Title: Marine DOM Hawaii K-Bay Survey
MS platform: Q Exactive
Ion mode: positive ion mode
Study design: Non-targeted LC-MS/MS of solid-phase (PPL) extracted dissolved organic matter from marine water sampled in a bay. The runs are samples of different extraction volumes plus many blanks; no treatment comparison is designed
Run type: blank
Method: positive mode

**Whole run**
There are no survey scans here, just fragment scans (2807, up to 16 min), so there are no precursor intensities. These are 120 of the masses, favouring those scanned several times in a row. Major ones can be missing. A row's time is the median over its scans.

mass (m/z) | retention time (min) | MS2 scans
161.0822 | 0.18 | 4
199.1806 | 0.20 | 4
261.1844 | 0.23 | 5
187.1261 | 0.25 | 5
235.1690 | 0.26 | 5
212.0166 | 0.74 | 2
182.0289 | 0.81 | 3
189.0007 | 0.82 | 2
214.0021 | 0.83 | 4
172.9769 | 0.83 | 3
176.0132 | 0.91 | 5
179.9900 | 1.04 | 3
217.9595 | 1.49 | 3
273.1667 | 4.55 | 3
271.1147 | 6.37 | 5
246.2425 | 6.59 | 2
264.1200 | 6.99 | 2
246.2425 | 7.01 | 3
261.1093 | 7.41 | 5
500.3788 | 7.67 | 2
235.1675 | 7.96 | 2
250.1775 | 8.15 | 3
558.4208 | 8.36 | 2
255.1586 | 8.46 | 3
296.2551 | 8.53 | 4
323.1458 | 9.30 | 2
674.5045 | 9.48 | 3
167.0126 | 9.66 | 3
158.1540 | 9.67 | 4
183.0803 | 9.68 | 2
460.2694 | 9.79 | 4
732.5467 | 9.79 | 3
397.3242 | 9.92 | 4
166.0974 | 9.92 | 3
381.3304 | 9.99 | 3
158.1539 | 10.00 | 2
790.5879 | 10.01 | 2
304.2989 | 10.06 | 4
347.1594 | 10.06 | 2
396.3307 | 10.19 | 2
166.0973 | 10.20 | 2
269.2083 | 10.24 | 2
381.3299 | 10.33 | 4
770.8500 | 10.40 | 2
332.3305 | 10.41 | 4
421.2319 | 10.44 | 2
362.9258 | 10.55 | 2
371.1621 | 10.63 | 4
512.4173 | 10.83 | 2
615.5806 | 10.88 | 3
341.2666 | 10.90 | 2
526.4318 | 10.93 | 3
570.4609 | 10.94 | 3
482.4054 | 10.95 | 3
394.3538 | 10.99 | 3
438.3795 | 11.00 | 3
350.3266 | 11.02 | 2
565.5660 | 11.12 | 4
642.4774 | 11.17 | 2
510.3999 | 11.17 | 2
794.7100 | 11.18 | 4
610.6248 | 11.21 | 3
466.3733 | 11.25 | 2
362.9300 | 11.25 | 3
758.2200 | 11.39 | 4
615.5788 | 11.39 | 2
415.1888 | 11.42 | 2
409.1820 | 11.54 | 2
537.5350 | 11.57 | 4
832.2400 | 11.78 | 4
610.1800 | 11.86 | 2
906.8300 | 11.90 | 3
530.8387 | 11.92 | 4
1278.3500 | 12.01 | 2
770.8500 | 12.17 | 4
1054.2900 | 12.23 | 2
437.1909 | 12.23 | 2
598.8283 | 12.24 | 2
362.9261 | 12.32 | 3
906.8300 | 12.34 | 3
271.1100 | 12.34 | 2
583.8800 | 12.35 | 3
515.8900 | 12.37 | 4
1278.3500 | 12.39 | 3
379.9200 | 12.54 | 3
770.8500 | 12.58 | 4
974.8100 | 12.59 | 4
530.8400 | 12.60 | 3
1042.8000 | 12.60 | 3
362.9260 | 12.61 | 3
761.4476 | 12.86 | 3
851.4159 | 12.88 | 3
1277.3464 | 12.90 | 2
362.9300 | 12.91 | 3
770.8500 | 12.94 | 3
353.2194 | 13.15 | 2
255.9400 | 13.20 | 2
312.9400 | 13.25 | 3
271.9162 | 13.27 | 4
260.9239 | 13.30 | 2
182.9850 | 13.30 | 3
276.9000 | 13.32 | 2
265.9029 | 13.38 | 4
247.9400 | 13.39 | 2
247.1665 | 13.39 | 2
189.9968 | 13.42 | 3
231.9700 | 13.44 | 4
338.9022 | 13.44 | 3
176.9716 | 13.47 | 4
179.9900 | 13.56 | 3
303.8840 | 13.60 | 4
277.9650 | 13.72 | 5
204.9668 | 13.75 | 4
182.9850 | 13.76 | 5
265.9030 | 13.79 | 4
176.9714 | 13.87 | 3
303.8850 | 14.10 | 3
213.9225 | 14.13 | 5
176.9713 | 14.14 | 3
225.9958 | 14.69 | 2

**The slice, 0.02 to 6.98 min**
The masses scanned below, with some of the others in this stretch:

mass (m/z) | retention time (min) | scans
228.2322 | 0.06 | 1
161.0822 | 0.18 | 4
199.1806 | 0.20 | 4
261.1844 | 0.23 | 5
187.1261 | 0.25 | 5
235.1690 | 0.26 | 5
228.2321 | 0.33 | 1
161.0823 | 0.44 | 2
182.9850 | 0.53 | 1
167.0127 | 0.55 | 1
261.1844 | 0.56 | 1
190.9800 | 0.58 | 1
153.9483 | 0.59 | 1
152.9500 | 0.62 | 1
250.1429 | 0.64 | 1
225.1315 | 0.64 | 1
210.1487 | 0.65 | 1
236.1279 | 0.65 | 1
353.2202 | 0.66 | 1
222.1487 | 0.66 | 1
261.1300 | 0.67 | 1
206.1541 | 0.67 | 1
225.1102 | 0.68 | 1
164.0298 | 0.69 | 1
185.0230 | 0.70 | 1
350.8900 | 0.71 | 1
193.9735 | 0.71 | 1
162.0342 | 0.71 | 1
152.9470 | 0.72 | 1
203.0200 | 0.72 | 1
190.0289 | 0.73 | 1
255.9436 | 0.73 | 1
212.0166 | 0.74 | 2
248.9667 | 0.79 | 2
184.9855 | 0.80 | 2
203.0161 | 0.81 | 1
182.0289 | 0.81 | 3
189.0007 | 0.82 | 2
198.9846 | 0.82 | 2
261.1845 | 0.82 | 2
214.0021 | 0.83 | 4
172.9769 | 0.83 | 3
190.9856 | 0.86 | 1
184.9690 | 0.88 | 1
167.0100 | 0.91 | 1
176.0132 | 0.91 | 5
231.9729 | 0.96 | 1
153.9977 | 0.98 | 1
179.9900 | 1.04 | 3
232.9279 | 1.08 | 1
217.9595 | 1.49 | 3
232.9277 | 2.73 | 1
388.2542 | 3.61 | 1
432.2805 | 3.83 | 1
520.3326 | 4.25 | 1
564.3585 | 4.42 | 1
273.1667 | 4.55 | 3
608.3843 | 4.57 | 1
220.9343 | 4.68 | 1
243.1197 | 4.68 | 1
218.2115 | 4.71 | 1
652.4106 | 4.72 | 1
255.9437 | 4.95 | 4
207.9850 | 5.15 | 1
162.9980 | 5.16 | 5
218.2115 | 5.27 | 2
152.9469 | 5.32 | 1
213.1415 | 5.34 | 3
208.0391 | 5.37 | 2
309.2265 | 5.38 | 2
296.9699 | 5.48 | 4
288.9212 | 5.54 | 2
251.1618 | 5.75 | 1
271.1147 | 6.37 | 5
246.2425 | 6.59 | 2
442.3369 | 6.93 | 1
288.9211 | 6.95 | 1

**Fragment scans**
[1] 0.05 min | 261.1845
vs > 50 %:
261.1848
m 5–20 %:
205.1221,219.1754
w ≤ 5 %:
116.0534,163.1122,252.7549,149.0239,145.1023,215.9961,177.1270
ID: Composition C17H25O2+; not identified further.
Possible structures for C17H24O2 [M+H]+ (probability):
  0.26 CC(=O)Oc1c2cc(C(C)(C)C)cc1CCCCC2
  0.15 C=C(C)C1C=CC(C)(C(=CC)C(C)=O)C(=O)C1(C)C
  0.04 3,6a-diethyl-2,3,5,6,8,9-hexahydro-1H-benzo[f]chromen-7-one, CCC1CCC2=C(CCC3(CC)C(=O)CCC=C23)O1
  0.55 something else
Assigned peaks:
  163.1122 = C11H15O+ (loss of C6H10O)
  177.1270 = C12H17O+ (loss of C5H8O)
  205.1221 = C13H17O2+ (loss of C4H8)
  219.1754 = C15H23O+ (loss of C2H2O)
  261.1848 = precursor

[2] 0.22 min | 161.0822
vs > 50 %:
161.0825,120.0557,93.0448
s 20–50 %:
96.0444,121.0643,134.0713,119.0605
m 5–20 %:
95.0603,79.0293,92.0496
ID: Composition C8H9N4+; not identified further.
Assigned peaks:
  79.0293 = C4H3N2+ (loss of C4H6N2)
  92.0496 = C6H6N+ (loss of C2H3N3)
  93.0448 = C5H5N2+ (loss of C3H4N2)
  95.0603 = C5H7N2+ (loss of C3H2N2)
  119.0605 = C7H7N2+ (loss of CH2N2)
  120.0557 = C6H6N3+ (loss of C2H3N)
  121.0643 = C6H7N3+•
  134.0713 = C7H8N3+ (loss of HCN)
  161.0825 = precursor

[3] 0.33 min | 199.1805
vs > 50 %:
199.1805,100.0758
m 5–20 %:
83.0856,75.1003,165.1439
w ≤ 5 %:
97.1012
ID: Ion C11H23N2O+, likely [M+H]+ of C11H22N2O; structure open.
Possible structures for C11H22N2O [M+H]+ (probability):
  0.07 O=CNCCCCNC1CCCCC1 (in silico)
  0.03 5-(cyclohexylamino)pentanamide, NC(=O)CCCCNC1CCCCC1
  0.03 N-[3-(cyclohexylamino)propyl]acetamide, CC(=O)NCCCNC1CCCCC1 (in silico)
  0.87 something else
Assigned peaks:
  83.0856 = C6H11+
  97.1012 = C7H13+
  100.0758 = C5H10NO+ (loss of C6H13N)
  199.1805 = precursor

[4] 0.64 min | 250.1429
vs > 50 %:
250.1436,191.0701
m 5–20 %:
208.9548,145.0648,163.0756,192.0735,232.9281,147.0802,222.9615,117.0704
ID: Composition C14H20NO3+; not identified further.
Assigned peaks:
  117.0704 = C9H9+
  145.0648 = C10H9O+
  147.0802 = C10H11O+
  163.0756 = C10H11O2+ (loss of C4H9NO)
  191.0701 = C11H11O3+ (loss of C3H9N)
  250.1436 = precursor

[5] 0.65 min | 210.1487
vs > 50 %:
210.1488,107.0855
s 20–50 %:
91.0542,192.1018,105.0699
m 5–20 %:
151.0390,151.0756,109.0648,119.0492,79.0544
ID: Composition C12H20NO2+; not identified further.
Assigned peaks:
  79.0544 = C6H7+
  91.0542 = C7H7+
  105.0699 = C8H9+
  107.0855 = C8H11+
  109.0648 = C7H9O+
  151.0756 = C9H11O2+ (loss of C3H9N)
  210.1488 = precursor

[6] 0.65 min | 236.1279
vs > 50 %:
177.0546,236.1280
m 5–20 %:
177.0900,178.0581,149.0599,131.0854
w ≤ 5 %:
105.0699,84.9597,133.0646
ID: Composition C13H18NO3+; not identified further.
Assigned peaks:
  105.0699 = C8H9+
  131.0854 = C10H11+
  133.0646 = C9H9O+
  149.0599 = C9H9O2+ (loss of C4H9NO)
  177.0546 = C10H9O3+ (loss of C3H9N)
  177.0900 = C11H13O2+ (loss of C2H5NO)
  236.1280 = precursor

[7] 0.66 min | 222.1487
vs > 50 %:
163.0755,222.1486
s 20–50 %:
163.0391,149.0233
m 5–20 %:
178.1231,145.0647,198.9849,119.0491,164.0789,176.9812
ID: Composition C13H20NO2+; not identified further.
Assigned peaks:
  119.0491 = C8H7O+
  145.0647 = C10H9O+
  163.0755 = C10H11O2+ (loss of C3H9N)
  178.1231 = C11H16NO+ (loss of C2H4O)
  222.1486 = precursor

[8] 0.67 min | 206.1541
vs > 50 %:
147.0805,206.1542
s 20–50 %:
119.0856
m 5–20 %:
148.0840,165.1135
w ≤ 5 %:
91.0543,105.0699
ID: Composition C13H20NO+; not identified further.
Possible structures (probability):
  0.13 CC(=O)c1ccc(CC[N+](C)(C)C)cc1 as [M]+ (in silico)
  0.13 CCCNC1CCc2c(O)cccc2C1 as [M+H]+
  0.74 something else
Assigned peaks:
  91.0543 = C7H7+
  105.0699 = C8H9+
  119.0856 = C9H11+ (loss of C4H9NO)
  147.0805 = C10H11O+ (loss of C3H9N)
  206.1542 = precursor

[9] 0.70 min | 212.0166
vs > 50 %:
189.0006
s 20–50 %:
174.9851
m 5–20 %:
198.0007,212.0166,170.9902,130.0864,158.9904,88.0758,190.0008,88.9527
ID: Probably not a sample metabolite as such: calcium adduct ion, CaC6H10N3OS+.

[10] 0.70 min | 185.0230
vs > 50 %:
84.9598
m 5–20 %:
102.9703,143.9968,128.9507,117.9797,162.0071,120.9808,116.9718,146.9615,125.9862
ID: Probably not a sample metabolite as such: calcium adduct ion, CaC5H9N2O3+.

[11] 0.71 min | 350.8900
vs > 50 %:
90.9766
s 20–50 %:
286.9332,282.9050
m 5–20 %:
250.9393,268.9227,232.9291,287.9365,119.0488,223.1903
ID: Reads as inorganic or metal-containing ion.

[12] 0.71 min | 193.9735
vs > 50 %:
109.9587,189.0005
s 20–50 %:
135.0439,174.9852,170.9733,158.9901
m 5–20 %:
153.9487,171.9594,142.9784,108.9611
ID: Reads as inorganic or metal-containing ion.

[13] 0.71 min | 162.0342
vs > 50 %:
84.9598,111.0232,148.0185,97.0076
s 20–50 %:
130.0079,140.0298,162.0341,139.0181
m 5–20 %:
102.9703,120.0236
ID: Losses from the precursor: CH4O to 130.0079, C2H2O to 120.0236.

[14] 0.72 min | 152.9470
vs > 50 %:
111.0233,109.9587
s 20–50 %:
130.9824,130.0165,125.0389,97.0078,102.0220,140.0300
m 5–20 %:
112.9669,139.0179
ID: Unassigned.

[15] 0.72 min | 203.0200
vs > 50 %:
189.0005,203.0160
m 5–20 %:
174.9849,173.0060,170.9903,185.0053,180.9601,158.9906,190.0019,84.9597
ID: Probably not a sample metabolite as such: calcium adduct ion, CaC10H11S+.

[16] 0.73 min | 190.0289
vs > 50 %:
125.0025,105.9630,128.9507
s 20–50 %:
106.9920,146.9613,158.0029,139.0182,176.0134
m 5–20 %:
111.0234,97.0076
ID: Reads as inorganic or metal-containing ion.

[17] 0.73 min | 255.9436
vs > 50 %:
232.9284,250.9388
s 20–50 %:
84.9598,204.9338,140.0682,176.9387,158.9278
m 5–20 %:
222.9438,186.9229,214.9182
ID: Reads as inorganic or metal-containing ion.

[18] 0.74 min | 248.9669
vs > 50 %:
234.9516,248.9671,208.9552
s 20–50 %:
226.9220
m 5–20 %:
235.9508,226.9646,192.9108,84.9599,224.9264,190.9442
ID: Reads as inorganic or metal-containing ion.

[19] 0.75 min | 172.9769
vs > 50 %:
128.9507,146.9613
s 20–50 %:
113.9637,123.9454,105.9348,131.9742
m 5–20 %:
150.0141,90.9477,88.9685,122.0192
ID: Reads as inorganic or metal-containing ion.

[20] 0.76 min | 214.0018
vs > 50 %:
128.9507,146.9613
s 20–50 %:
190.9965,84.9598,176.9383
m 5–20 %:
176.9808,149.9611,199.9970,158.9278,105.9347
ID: Reads as inorganic or metal-containing ion.

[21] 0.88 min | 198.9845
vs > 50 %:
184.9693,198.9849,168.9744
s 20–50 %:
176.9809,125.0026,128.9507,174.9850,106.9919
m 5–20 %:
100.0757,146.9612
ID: Reads as inorganic or metal-containing ion.

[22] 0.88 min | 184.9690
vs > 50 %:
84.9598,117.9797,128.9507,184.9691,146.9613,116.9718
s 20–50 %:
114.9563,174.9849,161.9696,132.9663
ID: Reads as inorganic or metal-containing ion.

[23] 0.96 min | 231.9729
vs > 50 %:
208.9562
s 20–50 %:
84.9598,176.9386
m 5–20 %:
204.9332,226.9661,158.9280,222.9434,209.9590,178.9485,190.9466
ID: Reads as inorganic or metal-containing ion.

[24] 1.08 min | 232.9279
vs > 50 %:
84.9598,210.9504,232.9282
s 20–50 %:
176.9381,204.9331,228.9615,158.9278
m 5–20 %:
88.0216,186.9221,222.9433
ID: Reads as inorganic or metal-containing ion.

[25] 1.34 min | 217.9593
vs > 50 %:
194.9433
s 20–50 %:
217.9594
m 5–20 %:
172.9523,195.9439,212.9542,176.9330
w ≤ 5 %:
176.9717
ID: Reads as inorganic or metal-containing ion.

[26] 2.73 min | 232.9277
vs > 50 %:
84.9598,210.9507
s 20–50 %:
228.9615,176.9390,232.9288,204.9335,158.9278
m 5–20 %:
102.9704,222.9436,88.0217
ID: Reads as inorganic or metal-containing ion.

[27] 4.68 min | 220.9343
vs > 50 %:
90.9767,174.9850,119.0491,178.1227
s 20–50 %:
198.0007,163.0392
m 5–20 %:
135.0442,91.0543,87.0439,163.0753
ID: Unknown.

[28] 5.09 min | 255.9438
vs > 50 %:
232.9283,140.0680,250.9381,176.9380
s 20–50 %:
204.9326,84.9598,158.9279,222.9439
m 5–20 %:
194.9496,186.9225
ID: Reads as inorganic or metal-containing ion.

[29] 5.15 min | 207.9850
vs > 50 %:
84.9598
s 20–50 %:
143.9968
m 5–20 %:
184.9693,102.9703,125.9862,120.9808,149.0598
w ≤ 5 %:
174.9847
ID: Reads as inorganic or metal-containing ion.

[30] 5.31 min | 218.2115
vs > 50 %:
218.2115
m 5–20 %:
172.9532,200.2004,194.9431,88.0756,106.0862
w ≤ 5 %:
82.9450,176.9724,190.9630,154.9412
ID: Ion formula probably C12H28NO2+.

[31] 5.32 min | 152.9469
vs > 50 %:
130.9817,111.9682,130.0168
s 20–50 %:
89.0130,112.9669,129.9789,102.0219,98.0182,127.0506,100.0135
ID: No confident match or formula.

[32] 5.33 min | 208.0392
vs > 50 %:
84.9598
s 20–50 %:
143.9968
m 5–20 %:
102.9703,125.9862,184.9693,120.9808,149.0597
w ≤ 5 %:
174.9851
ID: Probably not a sample metabolite as such: calcium adduct ion, CaC7H10N3O2+. This scan alone may not settle the call.

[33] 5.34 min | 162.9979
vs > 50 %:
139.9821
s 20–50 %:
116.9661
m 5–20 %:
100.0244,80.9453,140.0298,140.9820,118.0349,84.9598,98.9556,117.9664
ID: Reads as inorganic or metal-containing ion.

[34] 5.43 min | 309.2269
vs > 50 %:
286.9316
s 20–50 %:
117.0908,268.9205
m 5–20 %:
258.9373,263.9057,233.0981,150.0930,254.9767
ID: Composition C15H33O6+; not identified further. This scan alone may not settle the call. Some main peaks are unassigned, so the spectrum may be mixed.

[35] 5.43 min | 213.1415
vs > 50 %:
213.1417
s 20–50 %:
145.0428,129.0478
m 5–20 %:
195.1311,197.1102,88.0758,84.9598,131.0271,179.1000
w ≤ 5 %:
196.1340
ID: Losses from the precursor: H2O to 195.1311.

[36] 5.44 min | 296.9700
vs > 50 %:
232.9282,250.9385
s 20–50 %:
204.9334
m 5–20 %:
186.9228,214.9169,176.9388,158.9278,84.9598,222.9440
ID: Reads as inorganic or metal-containing ion.

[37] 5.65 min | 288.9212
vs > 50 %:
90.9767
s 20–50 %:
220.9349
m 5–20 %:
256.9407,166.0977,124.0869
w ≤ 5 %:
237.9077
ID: Reads as inorganic or metal-containing ion.

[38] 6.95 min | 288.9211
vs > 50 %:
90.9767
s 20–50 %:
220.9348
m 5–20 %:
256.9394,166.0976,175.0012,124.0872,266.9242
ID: Reads as inorganic or metal-containing ion.

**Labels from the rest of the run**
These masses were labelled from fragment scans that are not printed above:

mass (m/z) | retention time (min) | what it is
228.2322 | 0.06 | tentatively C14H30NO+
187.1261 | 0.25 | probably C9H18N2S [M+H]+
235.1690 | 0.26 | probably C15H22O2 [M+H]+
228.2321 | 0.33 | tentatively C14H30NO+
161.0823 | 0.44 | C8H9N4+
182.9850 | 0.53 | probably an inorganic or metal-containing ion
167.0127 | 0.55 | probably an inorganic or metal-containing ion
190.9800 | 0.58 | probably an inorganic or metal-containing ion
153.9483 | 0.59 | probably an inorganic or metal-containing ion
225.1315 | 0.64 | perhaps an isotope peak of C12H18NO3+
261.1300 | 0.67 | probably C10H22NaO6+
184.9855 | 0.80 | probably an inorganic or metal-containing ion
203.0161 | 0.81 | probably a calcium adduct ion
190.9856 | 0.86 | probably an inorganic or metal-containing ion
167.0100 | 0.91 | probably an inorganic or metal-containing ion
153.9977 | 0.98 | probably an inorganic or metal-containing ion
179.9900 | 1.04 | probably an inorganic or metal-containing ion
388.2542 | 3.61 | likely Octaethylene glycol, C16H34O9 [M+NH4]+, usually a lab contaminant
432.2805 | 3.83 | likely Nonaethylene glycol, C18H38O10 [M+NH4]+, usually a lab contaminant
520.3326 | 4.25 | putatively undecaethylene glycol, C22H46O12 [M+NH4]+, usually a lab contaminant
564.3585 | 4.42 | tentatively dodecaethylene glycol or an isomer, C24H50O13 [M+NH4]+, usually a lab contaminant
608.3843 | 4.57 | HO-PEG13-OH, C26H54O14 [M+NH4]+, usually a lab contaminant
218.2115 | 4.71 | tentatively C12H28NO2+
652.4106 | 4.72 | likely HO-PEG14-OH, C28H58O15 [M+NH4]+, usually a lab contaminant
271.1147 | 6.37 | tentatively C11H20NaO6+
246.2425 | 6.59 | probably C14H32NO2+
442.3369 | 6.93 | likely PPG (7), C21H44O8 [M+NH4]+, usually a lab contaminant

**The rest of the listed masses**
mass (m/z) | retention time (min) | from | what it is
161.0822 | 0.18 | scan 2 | C8H9N4+
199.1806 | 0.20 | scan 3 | probably C11H22N2O [M+H]+
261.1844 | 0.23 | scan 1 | C17H25O2+
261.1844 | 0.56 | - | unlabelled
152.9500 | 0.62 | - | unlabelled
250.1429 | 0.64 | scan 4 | C14H20NO3+
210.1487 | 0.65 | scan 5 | C12H20NO2+
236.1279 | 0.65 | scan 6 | C13H18NO3+
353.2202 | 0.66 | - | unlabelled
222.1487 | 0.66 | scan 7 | C13H20NO2+
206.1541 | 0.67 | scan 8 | C13H20NO+
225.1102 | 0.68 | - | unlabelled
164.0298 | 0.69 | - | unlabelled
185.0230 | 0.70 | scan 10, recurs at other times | probably a calcium adduct ion (perhaps background, or a peak's tail)
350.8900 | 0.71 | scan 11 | probably an inorganic or metal-containing ion
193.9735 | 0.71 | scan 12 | probably an inorganic or metal-containing ion
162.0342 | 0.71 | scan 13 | unlabelled
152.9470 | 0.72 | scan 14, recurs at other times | unlabelled (perhaps background, or a peak's tail)
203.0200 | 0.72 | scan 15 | probably a calcium adduct ion
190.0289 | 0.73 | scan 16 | probably an inorganic or metal-containing ion
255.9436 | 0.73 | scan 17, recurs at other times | probably an inorganic or metal-containing ion (perhaps background, or a peak's tail)
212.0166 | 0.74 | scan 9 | probably a calcium adduct ion
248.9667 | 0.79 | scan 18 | probably an inorganic or metal-containing ion
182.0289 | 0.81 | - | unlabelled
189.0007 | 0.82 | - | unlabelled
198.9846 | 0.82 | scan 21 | probably an inorganic or metal-containing ion
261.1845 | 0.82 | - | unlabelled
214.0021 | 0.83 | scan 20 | probably an inorganic or metal-containing ion
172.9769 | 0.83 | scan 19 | probably an inorganic or metal-containing ion
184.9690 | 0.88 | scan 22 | probably an inorganic or metal-containing ion
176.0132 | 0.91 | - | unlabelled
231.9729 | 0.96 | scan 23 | probably an inorganic or metal-containing ion
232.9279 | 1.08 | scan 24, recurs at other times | probably an inorganic or metal-containing ion (perhaps background, or a peak's tail)
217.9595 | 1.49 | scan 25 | probably an inorganic or metal-containing ion
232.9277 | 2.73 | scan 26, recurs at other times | probably an inorganic or metal-containing ion (perhaps background, or a peak's tail)
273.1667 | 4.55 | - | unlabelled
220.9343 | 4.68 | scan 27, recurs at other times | unlabelled (perhaps background, or a peak's tail)
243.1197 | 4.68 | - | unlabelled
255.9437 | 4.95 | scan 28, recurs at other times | probably an inorganic or metal-containing ion (perhaps background, or a peak's tail)
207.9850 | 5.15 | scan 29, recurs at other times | probably an inorganic or metal-containing ion (perhaps background, or a peak's tail)
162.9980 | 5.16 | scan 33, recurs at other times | probably an inorganic or metal-containing ion (perhaps background, or a peak's tail)
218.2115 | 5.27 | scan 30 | tentatively C12H28NO2+
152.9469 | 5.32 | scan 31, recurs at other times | unlabelled (perhaps background, or a peak's tail)
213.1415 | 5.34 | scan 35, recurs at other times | unlabelled (perhaps background, or a peak's tail)
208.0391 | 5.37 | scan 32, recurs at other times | probably a calcium adduct ion (perhaps background, or a peak's tail)
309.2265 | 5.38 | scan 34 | probably C15H33O6+ (the spectrum may be mixed)
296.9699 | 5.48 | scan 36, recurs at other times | probably an inorganic or metal-containing ion (perhaps background, or a peak's tail)
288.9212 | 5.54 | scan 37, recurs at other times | probably an inorganic or metal-containing ion (perhaps background, or a peak's tail)
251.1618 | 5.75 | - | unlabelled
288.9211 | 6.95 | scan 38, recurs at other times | probably an inorganic or metal-containing ion (perhaps background, or a peak's tail)